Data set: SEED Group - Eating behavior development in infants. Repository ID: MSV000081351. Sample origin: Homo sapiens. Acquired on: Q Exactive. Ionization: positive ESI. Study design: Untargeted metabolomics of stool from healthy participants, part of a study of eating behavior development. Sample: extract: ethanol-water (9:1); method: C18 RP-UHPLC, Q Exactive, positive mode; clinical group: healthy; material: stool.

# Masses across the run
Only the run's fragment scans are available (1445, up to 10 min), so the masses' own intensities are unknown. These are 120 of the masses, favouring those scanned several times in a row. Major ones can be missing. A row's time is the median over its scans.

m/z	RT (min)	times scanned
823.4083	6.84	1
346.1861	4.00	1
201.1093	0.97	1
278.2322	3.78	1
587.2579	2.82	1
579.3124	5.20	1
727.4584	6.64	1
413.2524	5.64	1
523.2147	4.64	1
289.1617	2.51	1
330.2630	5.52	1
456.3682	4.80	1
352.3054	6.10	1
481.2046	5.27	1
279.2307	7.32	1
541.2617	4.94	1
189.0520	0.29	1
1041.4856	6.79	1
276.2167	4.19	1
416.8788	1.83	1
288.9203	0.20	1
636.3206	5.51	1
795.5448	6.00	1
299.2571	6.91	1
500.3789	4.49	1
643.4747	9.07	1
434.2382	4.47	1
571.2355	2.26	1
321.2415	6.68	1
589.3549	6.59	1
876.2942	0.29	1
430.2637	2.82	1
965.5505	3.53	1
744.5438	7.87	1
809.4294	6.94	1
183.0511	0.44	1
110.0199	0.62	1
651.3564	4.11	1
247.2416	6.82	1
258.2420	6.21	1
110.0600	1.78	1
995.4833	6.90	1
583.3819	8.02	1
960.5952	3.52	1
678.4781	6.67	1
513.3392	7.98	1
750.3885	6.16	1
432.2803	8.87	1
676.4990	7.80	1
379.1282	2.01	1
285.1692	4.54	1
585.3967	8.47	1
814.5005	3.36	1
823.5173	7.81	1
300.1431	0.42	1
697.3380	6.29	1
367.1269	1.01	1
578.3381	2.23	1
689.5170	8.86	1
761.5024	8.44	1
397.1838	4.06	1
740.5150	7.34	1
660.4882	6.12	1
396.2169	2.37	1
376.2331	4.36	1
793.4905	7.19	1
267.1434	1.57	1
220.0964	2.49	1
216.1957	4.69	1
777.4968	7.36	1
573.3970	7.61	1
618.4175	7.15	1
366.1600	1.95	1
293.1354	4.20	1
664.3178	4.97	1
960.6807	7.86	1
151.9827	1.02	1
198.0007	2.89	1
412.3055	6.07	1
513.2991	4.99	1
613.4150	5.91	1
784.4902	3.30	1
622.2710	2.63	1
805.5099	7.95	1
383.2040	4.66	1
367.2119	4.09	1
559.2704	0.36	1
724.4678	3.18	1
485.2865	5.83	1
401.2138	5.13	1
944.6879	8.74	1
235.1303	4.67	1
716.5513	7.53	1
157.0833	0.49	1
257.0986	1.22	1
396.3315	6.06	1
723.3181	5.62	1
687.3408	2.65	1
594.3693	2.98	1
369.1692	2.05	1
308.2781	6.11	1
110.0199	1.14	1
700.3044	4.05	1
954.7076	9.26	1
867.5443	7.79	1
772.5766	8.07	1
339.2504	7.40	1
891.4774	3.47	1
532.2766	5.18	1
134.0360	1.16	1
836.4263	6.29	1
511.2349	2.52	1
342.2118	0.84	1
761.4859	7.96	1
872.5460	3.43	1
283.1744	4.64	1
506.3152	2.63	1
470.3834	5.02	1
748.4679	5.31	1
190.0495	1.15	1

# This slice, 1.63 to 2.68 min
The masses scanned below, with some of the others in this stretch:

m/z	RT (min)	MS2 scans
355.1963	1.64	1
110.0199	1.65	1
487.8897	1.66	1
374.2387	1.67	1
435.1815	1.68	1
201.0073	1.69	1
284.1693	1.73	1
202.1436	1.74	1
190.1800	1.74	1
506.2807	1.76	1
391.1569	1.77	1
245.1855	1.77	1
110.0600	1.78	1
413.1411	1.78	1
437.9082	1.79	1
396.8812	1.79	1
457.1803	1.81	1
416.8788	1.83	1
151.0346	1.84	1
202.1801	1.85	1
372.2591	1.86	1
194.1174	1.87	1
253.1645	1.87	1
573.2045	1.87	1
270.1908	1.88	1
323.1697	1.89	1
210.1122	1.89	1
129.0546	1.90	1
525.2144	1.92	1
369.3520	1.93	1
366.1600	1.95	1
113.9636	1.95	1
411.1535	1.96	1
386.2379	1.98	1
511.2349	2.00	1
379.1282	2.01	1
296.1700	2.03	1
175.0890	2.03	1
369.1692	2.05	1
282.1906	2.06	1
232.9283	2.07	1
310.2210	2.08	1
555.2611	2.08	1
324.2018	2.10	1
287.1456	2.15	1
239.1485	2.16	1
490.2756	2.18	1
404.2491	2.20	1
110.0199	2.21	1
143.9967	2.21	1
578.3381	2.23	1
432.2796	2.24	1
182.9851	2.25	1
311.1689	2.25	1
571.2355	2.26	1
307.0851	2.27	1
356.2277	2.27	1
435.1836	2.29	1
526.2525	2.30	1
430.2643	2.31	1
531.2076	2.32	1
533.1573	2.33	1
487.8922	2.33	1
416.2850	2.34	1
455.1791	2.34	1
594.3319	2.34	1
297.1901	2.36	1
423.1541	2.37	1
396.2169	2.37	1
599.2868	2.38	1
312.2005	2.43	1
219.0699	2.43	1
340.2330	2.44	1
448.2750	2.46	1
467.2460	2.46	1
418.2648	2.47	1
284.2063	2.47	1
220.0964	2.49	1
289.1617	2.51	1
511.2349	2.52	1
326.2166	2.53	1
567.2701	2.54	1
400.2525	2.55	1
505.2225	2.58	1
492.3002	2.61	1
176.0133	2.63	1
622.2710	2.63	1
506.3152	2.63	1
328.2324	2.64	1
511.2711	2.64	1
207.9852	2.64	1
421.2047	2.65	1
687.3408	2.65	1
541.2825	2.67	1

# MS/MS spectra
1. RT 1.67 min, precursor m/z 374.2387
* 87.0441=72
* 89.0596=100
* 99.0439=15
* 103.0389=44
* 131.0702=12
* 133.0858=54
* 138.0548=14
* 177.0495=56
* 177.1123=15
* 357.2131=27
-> Likely formula C15H32O9 ([M+NH4]+, ion C15H36NO9+). This scan alone may not settle the call. (p = 0.85).
Peak assignments: 357.2131 = C15H33O9+ (loss of NH3); 177.1123 = C8H17O4+; 131.0702 = C6H11O3+; 103.0389 = C4H7O3+; 99.0439 = C5H7O2+; 89.0596 = C4H9O2+; 87.0441 = C4H7O2+

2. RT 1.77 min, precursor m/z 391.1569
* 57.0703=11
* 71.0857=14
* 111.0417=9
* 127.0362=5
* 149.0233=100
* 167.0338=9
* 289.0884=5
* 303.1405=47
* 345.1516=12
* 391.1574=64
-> Losses from the precursor: CH2O2 to 345.1516. Fragments with one fitting formula: 71.0857 C5H11+, 57.0703 C4H9+. Formula candidates: C15H28NaO10+ 0.18. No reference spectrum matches.

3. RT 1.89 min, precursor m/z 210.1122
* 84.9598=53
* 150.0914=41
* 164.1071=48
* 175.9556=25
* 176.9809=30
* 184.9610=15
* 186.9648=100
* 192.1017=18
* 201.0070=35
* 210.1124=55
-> Best ion formula, uncertain: C11H16NO3+. This scan alone may not settle the call. Some main peaks are unassigned, so the spectrum may be mixed.

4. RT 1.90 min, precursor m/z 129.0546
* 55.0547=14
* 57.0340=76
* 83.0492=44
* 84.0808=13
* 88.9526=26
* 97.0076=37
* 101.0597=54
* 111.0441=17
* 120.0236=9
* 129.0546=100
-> Losses from the precursor: H2O to 111.0441, CO to 101.0597, CH2O2 to 83.0492, C2H2O3 to 55.0547. Fragments with one fitting formula: 111.0441 C6H7O2+, 101.0597 C5H9O2+, 83.0492 C5H7O+, 57.0340 C3H5O+, 55.0547 C4H7+. Formula: undetermined. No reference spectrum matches.

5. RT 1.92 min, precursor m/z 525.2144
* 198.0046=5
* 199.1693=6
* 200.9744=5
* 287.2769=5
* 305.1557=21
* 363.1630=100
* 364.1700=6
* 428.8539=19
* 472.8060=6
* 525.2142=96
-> Best ion formula, uncertain: C20H38NaO14+. (p = 0.66).
Peak assignments: 525.2142 = C20H38NaO14+ precursor; 363.1630 = C14H28NaO9+ (loss of C6H10O5); 305.1557 = C12H26NaO7+; 199.1693 = C12H23O2+

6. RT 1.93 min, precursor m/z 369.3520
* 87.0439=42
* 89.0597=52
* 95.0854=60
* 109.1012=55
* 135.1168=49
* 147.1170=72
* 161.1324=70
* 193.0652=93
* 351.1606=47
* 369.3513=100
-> Best ion formula, uncertain: C27H45+. (p = 0.86).
Peak assignments: 369.3513 = C27H45+ precursor; 161.1324 = C12H17+; 147.1170 = C11H15+; 135.1168 = C10H15+; 109.1012 = C8H13+; 95.0854 = C7H11+
Chance of each structure for C27H46O [M+H-H2O]+: 0.07 Cholesterol, CC(C)CCCC(C)C1CCC2C3CC=C4CC(O)CCC4(C)C3CCC12C; 0.03 5alpha-cholest-7-en-3beta-ol, CC(C)CCCC(C)C1CCC2C3=CCC4CC(O)CCC4(C)C3CCC21C; 0.90 other

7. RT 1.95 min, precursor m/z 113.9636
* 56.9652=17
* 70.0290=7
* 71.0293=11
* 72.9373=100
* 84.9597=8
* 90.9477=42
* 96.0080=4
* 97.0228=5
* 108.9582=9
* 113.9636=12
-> Reads as iron adduct ion (FeC2H4NO+). (p = 0.97)

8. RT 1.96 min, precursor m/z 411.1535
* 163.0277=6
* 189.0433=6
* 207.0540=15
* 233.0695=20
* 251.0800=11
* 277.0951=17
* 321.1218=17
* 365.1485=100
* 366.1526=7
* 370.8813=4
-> Losses from the precursor: CH2O2 to 365.1485. Formula candidates: C14H27N4O8S+ 0.28. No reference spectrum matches.

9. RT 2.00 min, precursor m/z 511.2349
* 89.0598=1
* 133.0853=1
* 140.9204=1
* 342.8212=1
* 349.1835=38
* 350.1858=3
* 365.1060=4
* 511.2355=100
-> Losses from the precursor: C6H10O5 to 349.1835. Formula candidates: C26H39O8S+ 0.55. The first would be C26H38O8S as [M+H]+. Assuming C26H39O8S+: assigned product ions: 365.1060 C18H21O6S+, 349.1835 C20H29O3S+. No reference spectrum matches.

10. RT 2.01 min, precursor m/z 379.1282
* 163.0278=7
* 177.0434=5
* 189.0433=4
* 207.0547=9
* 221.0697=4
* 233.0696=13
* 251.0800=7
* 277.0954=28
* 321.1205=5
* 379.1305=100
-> Reads as metal adduct ion. (p = 0.52)

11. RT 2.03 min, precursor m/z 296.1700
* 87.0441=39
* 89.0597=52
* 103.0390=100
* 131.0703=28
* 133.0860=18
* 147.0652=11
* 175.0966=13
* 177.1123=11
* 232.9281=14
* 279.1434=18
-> Tentatively 1,4,7,10,13,16-hexaoxacyclooctadecan-2-one, O=C1COCCOCCOCCOCCOCCO1 (C12H22O7, [M+NH4]+). (p = 0.65).
Peak assignments: 279.1434 = C12H23O7+ (loss of NH3); 177.1123 = C8H17O4+ (loss of C4H9NO3); 175.0966 = C8H15O4+ (loss of C4H11NO3); 147.0652 = C6H11O4+ (loss of C6H15NO3); 131.0703 = C6H11O3+ (loss of C6H15NO4); 103.0390 = C4H7O3+ (loss of C8H19NO4); 89.0597 = C4H9O2+; 87.0441 = C4H7O2+
Chance of each structure for C12H22O7 [M+NH4]+: 0.65 1,4,7,10,13,16-hexaoxacyclooctadecan-2-one, O=C1COCCOCCOCCOCCOCCO1; 0.35 other

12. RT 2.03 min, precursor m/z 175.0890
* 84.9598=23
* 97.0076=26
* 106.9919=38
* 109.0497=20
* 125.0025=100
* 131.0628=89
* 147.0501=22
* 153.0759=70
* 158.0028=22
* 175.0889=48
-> Formula: undetermined. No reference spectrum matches.

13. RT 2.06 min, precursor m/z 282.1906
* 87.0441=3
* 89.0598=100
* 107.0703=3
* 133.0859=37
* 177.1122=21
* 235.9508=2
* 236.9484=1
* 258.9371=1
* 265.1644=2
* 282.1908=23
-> Likely 18-Crown-6, C1COCCOCCOCCOCCOCCO1 (C12H24O6, [M+NH4]+). (p = 0.79). Likely class: Organooxygen compounds.
Peak assignments: 282.1908 = C12H28NO6+ precursor; 177.1122 = C8H17O4+ (loss of C4H11NO2); 89.0598 = C4H9O2+ (loss of C8H19NO4)
Chance of each structure for C12H24O6 [M+NH4]+: 0.79 18-Crown-6, C1COCCOCCOCCOCCOCCO1; 0.21 other

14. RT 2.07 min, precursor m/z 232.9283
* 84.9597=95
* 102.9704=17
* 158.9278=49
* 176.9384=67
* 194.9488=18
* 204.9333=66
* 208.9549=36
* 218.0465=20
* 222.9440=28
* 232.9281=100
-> Reads as inorganic or metal-containing ion. (p = 0.80)

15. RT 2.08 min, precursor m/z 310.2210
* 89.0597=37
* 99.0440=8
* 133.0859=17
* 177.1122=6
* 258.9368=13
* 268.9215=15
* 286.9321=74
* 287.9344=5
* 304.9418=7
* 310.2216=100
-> Best ion formula, uncertain: C14H32NO6+. This scan alone may not settle the call.

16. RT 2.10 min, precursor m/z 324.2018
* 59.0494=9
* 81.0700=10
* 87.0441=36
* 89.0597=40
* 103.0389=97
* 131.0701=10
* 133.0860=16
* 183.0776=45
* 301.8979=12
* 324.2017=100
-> Best ion formula, uncertain: C14H30NO7+. This ion alone may not settle the call. (p = 0.75).
Peak assignments: 324.2017 = C14H30NO7+ precursor; 131.0701 = C6H11O3+ (loss of C8H19NO4); 103.0389 = C4H7O3+; 89.0597 = C4H9O2+; 87.0441 = C4H7O2+; 81.0700 = C6H9+; 59.0494 = C3H7O+

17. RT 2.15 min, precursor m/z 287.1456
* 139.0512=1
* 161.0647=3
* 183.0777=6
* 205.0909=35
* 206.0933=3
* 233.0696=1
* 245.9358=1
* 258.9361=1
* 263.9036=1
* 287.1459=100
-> Best ion formula, uncertain: C12H24NaO6+. This ion alone may not settle the call.

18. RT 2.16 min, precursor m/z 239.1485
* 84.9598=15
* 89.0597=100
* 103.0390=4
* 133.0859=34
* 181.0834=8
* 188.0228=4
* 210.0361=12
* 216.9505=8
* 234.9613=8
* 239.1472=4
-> Likely pentaethylene glycol, OCCOCCOCCOCCOCCO (C10H22O6, [M+H]+). (p = 0.85).
Peak assignments: 239.1472 = C10H23O6+ precursor; 89.0597 = C4H9O2+ (loss of C6H14O4)
Chance of each structure for C10H22O6 [M+H]+: 0.85 pentaethylene glycol, OCCOCCOCCOCCOCCO; 0.15 other

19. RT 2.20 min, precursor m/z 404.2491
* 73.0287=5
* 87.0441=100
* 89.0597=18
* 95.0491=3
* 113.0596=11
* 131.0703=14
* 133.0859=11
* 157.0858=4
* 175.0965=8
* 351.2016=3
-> Best ion formula, uncertain: C16H38NO10+. This ion alone may not settle the call. (p = 0.85).
Peak assignments: 175.0965 = C8H15O4+; 131.0703 = C6H11O3+; 113.0596 = C6H9O2+; 89.0597 = C4H9O2+; 87.0441 = C4H7O2+; 73.0287 = C3H5O2+

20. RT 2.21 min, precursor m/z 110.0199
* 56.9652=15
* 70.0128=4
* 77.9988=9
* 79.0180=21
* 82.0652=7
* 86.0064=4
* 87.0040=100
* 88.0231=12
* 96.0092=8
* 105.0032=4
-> Reads as inorganic or metal-containing ion. This scan alone may not settle the call. (p = 0.89)

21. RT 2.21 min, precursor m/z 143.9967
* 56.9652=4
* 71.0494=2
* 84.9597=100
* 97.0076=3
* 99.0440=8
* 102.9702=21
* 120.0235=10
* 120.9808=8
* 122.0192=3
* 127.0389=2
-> Reads as inorganic or metal-containing ion. This scan alone may not settle the call. (p = 0.78)

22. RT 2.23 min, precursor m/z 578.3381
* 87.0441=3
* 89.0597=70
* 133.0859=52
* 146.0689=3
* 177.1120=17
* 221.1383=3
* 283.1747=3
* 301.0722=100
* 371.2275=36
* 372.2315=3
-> Likely formula C28H44N6O7 ([M+H]+, ion C28H45N6O7+). What was isolated is the M+1 isotope of that ion. (p = 0.70)

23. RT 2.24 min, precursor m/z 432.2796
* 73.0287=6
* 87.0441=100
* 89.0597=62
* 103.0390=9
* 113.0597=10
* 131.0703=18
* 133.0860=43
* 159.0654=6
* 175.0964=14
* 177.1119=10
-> Likely Nonaethylene glycol, OCCOCCOCCOCCOCCOCCOCCOCCOCCO (C18H38O10, [M+NH4]+). (p = 0.77). Likely class: Organooxygen compounds.
Peak assignments: 177.1119 = C8H17O4+; 175.0964 = C8H15O4+; 159.0654 = C7H11O4+; 131.0703 = C6H11O3+; 113.0597 = C6H9O2+; 103.0390 = C4H7O3+; 89.0597 = C4H9O2+; 87.0441 = C4H7O2+; 73.0287 = C3H5O2+
Chance of each structure for C18H38O10 [M+NH4]+: 0.77 Nonaethylene glycol, OCCOCCOCCOCCOCCOCCOCCOCCOCCO; 0.23 other

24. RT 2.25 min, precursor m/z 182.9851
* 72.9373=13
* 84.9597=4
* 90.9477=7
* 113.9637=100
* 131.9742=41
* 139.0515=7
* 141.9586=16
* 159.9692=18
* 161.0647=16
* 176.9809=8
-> Reads as inorganic or metal-containing ion. (p = 0.80)

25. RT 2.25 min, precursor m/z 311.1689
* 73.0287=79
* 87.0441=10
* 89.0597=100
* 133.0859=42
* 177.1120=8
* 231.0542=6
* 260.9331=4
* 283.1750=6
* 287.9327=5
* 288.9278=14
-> Likely O=COCCOCCOCCOCCOCCOCCO (C13H26O8, [M+H]+). (p = 0.71).
Peak assignments: 283.1750 = C12H27O7+ (loss of CO); 177.1120 = C8H17O4+ (loss of C5H10O4); 89.0597 = C4H9O2+; 87.0441 = C4H7O2+; 73.0287 = C3H5O2+
Chance of each structure for C13H26O8 [M+H]+: 0.71 O=COCCOCCOCCOCCOCCOCCO; 0.03 O=C(O)CCOCCOCCOCCOCCOCCO; 0.26 other

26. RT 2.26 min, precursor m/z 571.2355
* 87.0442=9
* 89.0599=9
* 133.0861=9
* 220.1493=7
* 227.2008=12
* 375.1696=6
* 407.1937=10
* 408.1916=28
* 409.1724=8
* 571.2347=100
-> Best ion formula, uncertain: C22H44KO14+. This ion alone may not settle the call. (p = 0.50).
Peak assignments: 571.2347 = C22H44KO14+ precursor; 408.1916 = C20H33KO6+•; 227.2008 = C14H27O2+; 89.0599 = C4H9O2+; 87.0442 = C4H7O2+

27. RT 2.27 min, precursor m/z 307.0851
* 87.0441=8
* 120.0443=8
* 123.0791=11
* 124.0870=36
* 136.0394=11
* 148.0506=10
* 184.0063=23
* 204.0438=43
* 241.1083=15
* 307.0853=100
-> Likely Cc1cc(C)nc(NS(=O)(=O)c2ccc(NC=O)cc2)n1 (C13H14N4O3S, [M+H]+). (p = 0.72).
Peak assignments: 307.0853 = C13H15N4O3S+ precursor; 241.1083 = C13H13N4O+ (loss of H2O2S); 204.0438 = C6H10N3O3S+ (loss of C7H5N); 184.0063 = C7H6NO3S+ (loss of C6H9N3); 148.0506 = C7H6N3O+ (loss of C6H9NO2S); 136.0394 = C7H6NO2+ (loss of C6H9N3OS); 124.0870 = C6H10N3+ (loss of C7H5NO3S); 123.0791 = C6H9N3+•; 120.0443 = C7H6NO+ (loss of C6H9N3O2S); 87.0441 = C4H7O2+
Chance of each structure for C13H14N4O3S [M+H]+: 0.72 Cc1cc(C)nc(NS(=O)(=O)c2ccc(NC=O)cc2)n1; 0.28 other

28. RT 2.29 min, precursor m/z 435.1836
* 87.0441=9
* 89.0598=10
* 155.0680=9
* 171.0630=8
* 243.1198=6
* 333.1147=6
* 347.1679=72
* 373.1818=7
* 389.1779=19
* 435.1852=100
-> Best ion formula, uncertain: C17H32NaO11+. This ion alone may not settle the call. (p = 0.88).
Peak assignments: 435.1852 = C17H32NaO11+ precursor; 389.1779 = C16H30NaO9+ (loss of CH2O2); 373.1818 = C16H30NaO8+ (loss of CH2O3); 347.1679 = C14H28NaO8+ (loss of C3H4O3); 333.1147 = C12H22NaO9+ (loss of C5H10O2); 243.1198 = C10H20NaO5+ (loss of C7H12O6); 171.0630 = C6H12NaO4+; 155.0680 = C6H12NaO3+; 89.0598 = C4H9O2+; 87.0441 = C4H7O2+

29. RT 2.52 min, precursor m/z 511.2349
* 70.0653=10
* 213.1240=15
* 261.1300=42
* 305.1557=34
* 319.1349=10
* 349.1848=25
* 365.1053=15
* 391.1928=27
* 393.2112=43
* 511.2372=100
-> Fragments with one fitting formula: 70.0653 C4H8N+. Often a marker: 70.0653 (proline immonium); isomers are possible. Formula: undetermined. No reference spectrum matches.

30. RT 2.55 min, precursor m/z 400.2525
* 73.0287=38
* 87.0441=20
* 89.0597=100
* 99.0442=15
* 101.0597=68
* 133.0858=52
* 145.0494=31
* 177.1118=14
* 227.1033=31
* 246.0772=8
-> Best ion formula, uncertain: C17H38NO9+. (p = 0.62).
Peak assignments: 177.1118 = C8H17O4+; 145.0494 = C6H9O4+; 101.0597 = C5H9O2+; 99.0442 = C5H7O2+; 89.0597 = C4H9O2+; 87.0441 = C4H7O2+; 73.0287 = C3H5O2+
Chance of each structure for C17H34O9 [M+NH4]+: 0.46 CCOC(=O)CCOCCOCCOCCOCCOCCOCCO; 0.54 other

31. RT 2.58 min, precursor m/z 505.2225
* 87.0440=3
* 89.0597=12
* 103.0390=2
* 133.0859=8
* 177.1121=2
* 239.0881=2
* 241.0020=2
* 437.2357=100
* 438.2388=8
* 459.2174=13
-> Losses from the precursor: CH2O2 to 459.2174. Fragments with one fitting formula: 89.0597 C4H9O2+. Formula: undetermined. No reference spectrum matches.

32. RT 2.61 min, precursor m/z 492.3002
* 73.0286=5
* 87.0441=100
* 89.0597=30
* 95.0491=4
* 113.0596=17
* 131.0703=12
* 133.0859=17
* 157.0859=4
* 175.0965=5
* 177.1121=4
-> [M+NH4]+ of C20H42O12; a weak lead is OCCOCCOCCOCCOCCOOCCOCCOCCOCCOCCO or something close to it. (p = 0.52).
Peak assignments: 175.0965 = C8H15O4+; 157.0859 = C8H13O3+; 131.0703 = C6H11O3+; 113.0596 = C6H9O2+; 95.0491 = C6H7O+; 89.0597 = C4H9O2+; 87.0441 = C4H7O2+; 73.0286 = C3H5O2+
Chance of each structure for C20H42O12 [M+NH4]+: 0.20 OCCOCCOCCOCCOCCOOCCOCCOCCOCCOCCO; 0.80 other

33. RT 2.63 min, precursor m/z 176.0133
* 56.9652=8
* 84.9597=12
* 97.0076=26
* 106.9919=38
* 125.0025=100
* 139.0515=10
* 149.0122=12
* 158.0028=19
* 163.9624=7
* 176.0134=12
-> Reads as calcium adduct ion (CaC6H6N3O+). (p = 0.83)

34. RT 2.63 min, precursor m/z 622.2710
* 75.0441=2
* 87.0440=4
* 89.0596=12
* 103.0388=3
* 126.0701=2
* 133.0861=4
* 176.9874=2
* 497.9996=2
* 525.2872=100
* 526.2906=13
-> Best ion formula, uncertain: C22H49NNaO15S+. This ion alone may not settle the call. (p = 0.78).
Peak assignments: 525.2872 = C22H46NaO12+ (loss of H3NO3S); 89.0596 = C4H9O2+; 87.0440 = C4H7O2+

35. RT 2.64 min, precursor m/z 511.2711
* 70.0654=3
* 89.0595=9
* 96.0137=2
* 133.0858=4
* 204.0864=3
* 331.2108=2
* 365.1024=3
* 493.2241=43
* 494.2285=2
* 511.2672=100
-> Fragments with one fitting formula: 89.0595 C4H9O2+, 70.0654 C4H8N+. Often a marker: 89.0595 (polyethylene glycol unit); isomers are possible. Formula: undetermined. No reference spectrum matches.

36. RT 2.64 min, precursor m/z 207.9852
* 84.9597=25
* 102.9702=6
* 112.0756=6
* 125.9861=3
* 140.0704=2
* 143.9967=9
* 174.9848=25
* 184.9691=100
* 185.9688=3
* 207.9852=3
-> Reads as inorganic or metal-containing ion. (p = 0.80)

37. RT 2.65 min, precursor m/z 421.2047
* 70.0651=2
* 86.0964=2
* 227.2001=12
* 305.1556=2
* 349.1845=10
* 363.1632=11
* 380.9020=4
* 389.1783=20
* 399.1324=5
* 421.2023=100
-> Likely formula C17H34O10 ([M+Na]+, ion C17H34NaO10+). This ion alone may not settle the call. (p = 0.78).
Peak assignments: 421.2023 = C17H34NaO10+ precursor; 389.1783 = C16H30NaO9+ (loss of CH4O); 305.1556 = C12H26NaO7+ (loss of C5H8O3); 227.2001 = C14H27O2+ (loss of C3H7NaO8)

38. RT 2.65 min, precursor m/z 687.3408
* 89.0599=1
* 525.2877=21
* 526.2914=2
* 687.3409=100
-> Likely formula C28H56O17 ([M+Na]+, ion C28H56NaO17+). (p = 0.78).
Peak assignments: 687.3409 = C28H56NaO17+ precursor; 525.2877 = C22H46NaO12+ (loss of C6H10O5)
Chance of each structure for C28H56O17 [M+Na]+: 0.18 OCCOCCOCCOCCOCCOCCOCCOCCOCCOCCOCCOC1OC(CO)C(O)C(O)C1O (in silico); 0.82 other

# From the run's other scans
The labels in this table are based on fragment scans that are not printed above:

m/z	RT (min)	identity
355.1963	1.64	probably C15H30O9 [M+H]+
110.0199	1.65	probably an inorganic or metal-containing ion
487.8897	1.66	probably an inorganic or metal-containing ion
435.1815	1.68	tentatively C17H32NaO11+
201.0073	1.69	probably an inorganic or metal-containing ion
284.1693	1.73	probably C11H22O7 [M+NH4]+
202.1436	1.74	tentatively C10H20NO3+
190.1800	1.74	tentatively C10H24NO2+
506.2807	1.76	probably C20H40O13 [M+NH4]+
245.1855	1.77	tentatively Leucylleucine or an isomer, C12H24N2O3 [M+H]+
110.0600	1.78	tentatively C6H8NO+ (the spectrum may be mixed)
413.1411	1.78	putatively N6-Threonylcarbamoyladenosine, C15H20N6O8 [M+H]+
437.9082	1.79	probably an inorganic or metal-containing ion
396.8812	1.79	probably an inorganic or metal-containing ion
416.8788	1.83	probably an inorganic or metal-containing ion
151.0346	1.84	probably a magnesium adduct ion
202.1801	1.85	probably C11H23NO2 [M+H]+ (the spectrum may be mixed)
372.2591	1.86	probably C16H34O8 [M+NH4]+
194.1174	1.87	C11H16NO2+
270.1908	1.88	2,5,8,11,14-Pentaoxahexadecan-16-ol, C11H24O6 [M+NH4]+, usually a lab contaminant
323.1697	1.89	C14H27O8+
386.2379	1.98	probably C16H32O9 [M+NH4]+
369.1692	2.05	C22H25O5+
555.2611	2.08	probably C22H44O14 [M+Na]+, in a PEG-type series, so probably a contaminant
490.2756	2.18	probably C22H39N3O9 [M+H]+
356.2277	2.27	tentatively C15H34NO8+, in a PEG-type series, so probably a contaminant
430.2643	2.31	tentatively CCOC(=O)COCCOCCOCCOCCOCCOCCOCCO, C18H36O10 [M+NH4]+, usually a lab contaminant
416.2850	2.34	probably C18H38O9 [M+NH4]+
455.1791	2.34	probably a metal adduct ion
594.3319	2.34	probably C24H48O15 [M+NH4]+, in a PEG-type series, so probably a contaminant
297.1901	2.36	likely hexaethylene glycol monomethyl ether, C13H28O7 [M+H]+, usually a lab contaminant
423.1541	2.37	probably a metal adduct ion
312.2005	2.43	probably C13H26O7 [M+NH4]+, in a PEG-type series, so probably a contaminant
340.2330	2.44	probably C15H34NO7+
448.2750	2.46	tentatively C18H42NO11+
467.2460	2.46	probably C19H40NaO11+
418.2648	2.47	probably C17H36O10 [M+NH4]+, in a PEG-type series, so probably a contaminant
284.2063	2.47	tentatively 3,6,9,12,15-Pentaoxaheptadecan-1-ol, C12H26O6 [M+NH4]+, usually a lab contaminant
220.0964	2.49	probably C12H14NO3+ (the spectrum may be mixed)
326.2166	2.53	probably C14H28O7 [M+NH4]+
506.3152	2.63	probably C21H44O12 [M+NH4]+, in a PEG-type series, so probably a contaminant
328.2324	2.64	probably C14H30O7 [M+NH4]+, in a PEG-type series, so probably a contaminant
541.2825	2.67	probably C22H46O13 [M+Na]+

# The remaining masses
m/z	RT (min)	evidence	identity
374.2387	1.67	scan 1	probably C15H32O9 [M+NH4]+
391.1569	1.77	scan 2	unlabelled
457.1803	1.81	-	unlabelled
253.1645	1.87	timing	probably [M+H]+ of the molecule that gives 270.1908 (2,5,8,11,14-Pentaoxahexadecan-16-ol), usually a lab contaminant
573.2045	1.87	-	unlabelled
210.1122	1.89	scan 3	tentatively C11H16NO3+ (the spectrum may be mixed)
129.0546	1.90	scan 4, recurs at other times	unlabelled (perhaps background, or a peak's tail)
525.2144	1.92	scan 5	tentatively C20H38NaO14+
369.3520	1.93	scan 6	tentatively C27H45+
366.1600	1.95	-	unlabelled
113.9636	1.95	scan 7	probably an iron adduct ion
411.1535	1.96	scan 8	unlabelled
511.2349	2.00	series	likely an ethoxylated polymer, one of a series with steps of C2H4O
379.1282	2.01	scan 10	probably a metal adduct ion
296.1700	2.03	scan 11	tentatively 1,4,7,10,13,16-hexaoxacyclooctadecan-2-one, C12H22O7 [M+NH4]+, usually a lab contaminant
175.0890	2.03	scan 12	unlabelled
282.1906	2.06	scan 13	likely 18-Crown-6, C12H24O6 [M+NH4]+, usually a lab contaminant
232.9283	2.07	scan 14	probably an inorganic or metal-containing ion
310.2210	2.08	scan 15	tentatively C14H32NO6+
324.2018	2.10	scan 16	tentatively C14H30NO7+
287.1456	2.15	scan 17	tentatively C12H24NaO6+
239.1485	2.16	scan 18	likely pentaethylene glycol, C10H22O6 [M+H]+, usually a lab contaminant
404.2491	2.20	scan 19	tentatively C16H38NO10+
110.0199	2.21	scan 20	probably an inorganic or metal-containing ion
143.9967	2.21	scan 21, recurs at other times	probably an inorganic or metal-containing ion (perhaps background, or a peak's tail)
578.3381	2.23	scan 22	perhaps an isotope peak of C28H45N6O7+
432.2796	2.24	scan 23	likely Nonaethylene glycol, C18H38O10 [M+NH4]+, usually a lab contaminant
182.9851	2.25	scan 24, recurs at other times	probably an inorganic or metal-containing ion (perhaps background, or a peak's tail)
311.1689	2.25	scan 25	likely O=COCCOCCOCCOCCOCCOCCO, C13H26O8 [M+H]+, usually a lab contaminant
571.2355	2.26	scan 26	tentatively C22H44KO14+
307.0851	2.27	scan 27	likely Cc1cc(C)nc(NS(=O)(=O)c2ccc(NC=O)cc2)n1, C13H14N4O3S [M+H]+
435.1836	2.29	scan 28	tentatively C17H32NaO11+
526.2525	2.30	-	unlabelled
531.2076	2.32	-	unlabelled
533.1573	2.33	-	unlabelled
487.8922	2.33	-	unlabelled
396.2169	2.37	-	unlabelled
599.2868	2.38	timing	probably [M+Na]+ of the molecule that gives 594.3319 (C24H48O15), in a PEG-type series, so probably a contaminant
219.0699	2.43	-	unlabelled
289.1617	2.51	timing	probably [M+Na]+ of the molecule that gives 284.2063 (tentatively 3,6,9,12,15-Pentaoxaheptadecan-1-ol), usually a lab contaminant
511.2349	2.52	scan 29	unlabelled
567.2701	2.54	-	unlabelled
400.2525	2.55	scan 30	tentatively C17H38NO9+, in a PEG-type series, so probably a contaminant
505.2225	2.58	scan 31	unlabelled
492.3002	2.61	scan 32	tentatively OCCOCCOCCOCCOCCOOCCOCCOCCOCCOCCO or an isomer, C20H42O12 [M+NH4]+, usually a lab contaminant
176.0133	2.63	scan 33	probably a calcium adduct ion
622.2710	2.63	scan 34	tentatively C22H49NNaO15S+
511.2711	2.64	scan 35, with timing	probably [M+Na]+ of the molecule that gives 506.3152 (C21H44O12), in a PEG-type series, so probably a contaminant
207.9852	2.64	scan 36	probably an inorganic or metal-containing ion
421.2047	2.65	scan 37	probably C17H34O10 [M+Na]+
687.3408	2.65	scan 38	probably C28H56O17 [M+Na]+, in a PEG-type series, so probably a contaminant

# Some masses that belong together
- At 1.88 min, 2 masses probably come from one molecule, 2,5,8,11,14-Pentaoxahexadecan-16-ol (C11H24O6), usually a lab contaminant: 270.1908 [M+NH4]+ and 253.1645 [M+H]+.
- At 2.34 min, 2 masses probably come from one molecule, C24H48O15, in a PEG-type series, so probably a contaminant: 594.3319 [M+NH4]+ and 599.2868 [M+Na]+.
- At 2.47 min, 2 masses probably come from one molecule, tentatively 3,6,9,12,15-Pentaoxaheptadecan-1-ol (C12H26O6), usually a lab contaminant: 284.2063 [M+NH4]+ and 289.1617 [M+Na]+.
- At 2.63 min, 2 masses probably come from one molecule, C21H44O12, in a PEG-type series, so probably a contaminant: 506.3152 [M+NH4]+ and 511.2711 [M+Na]+.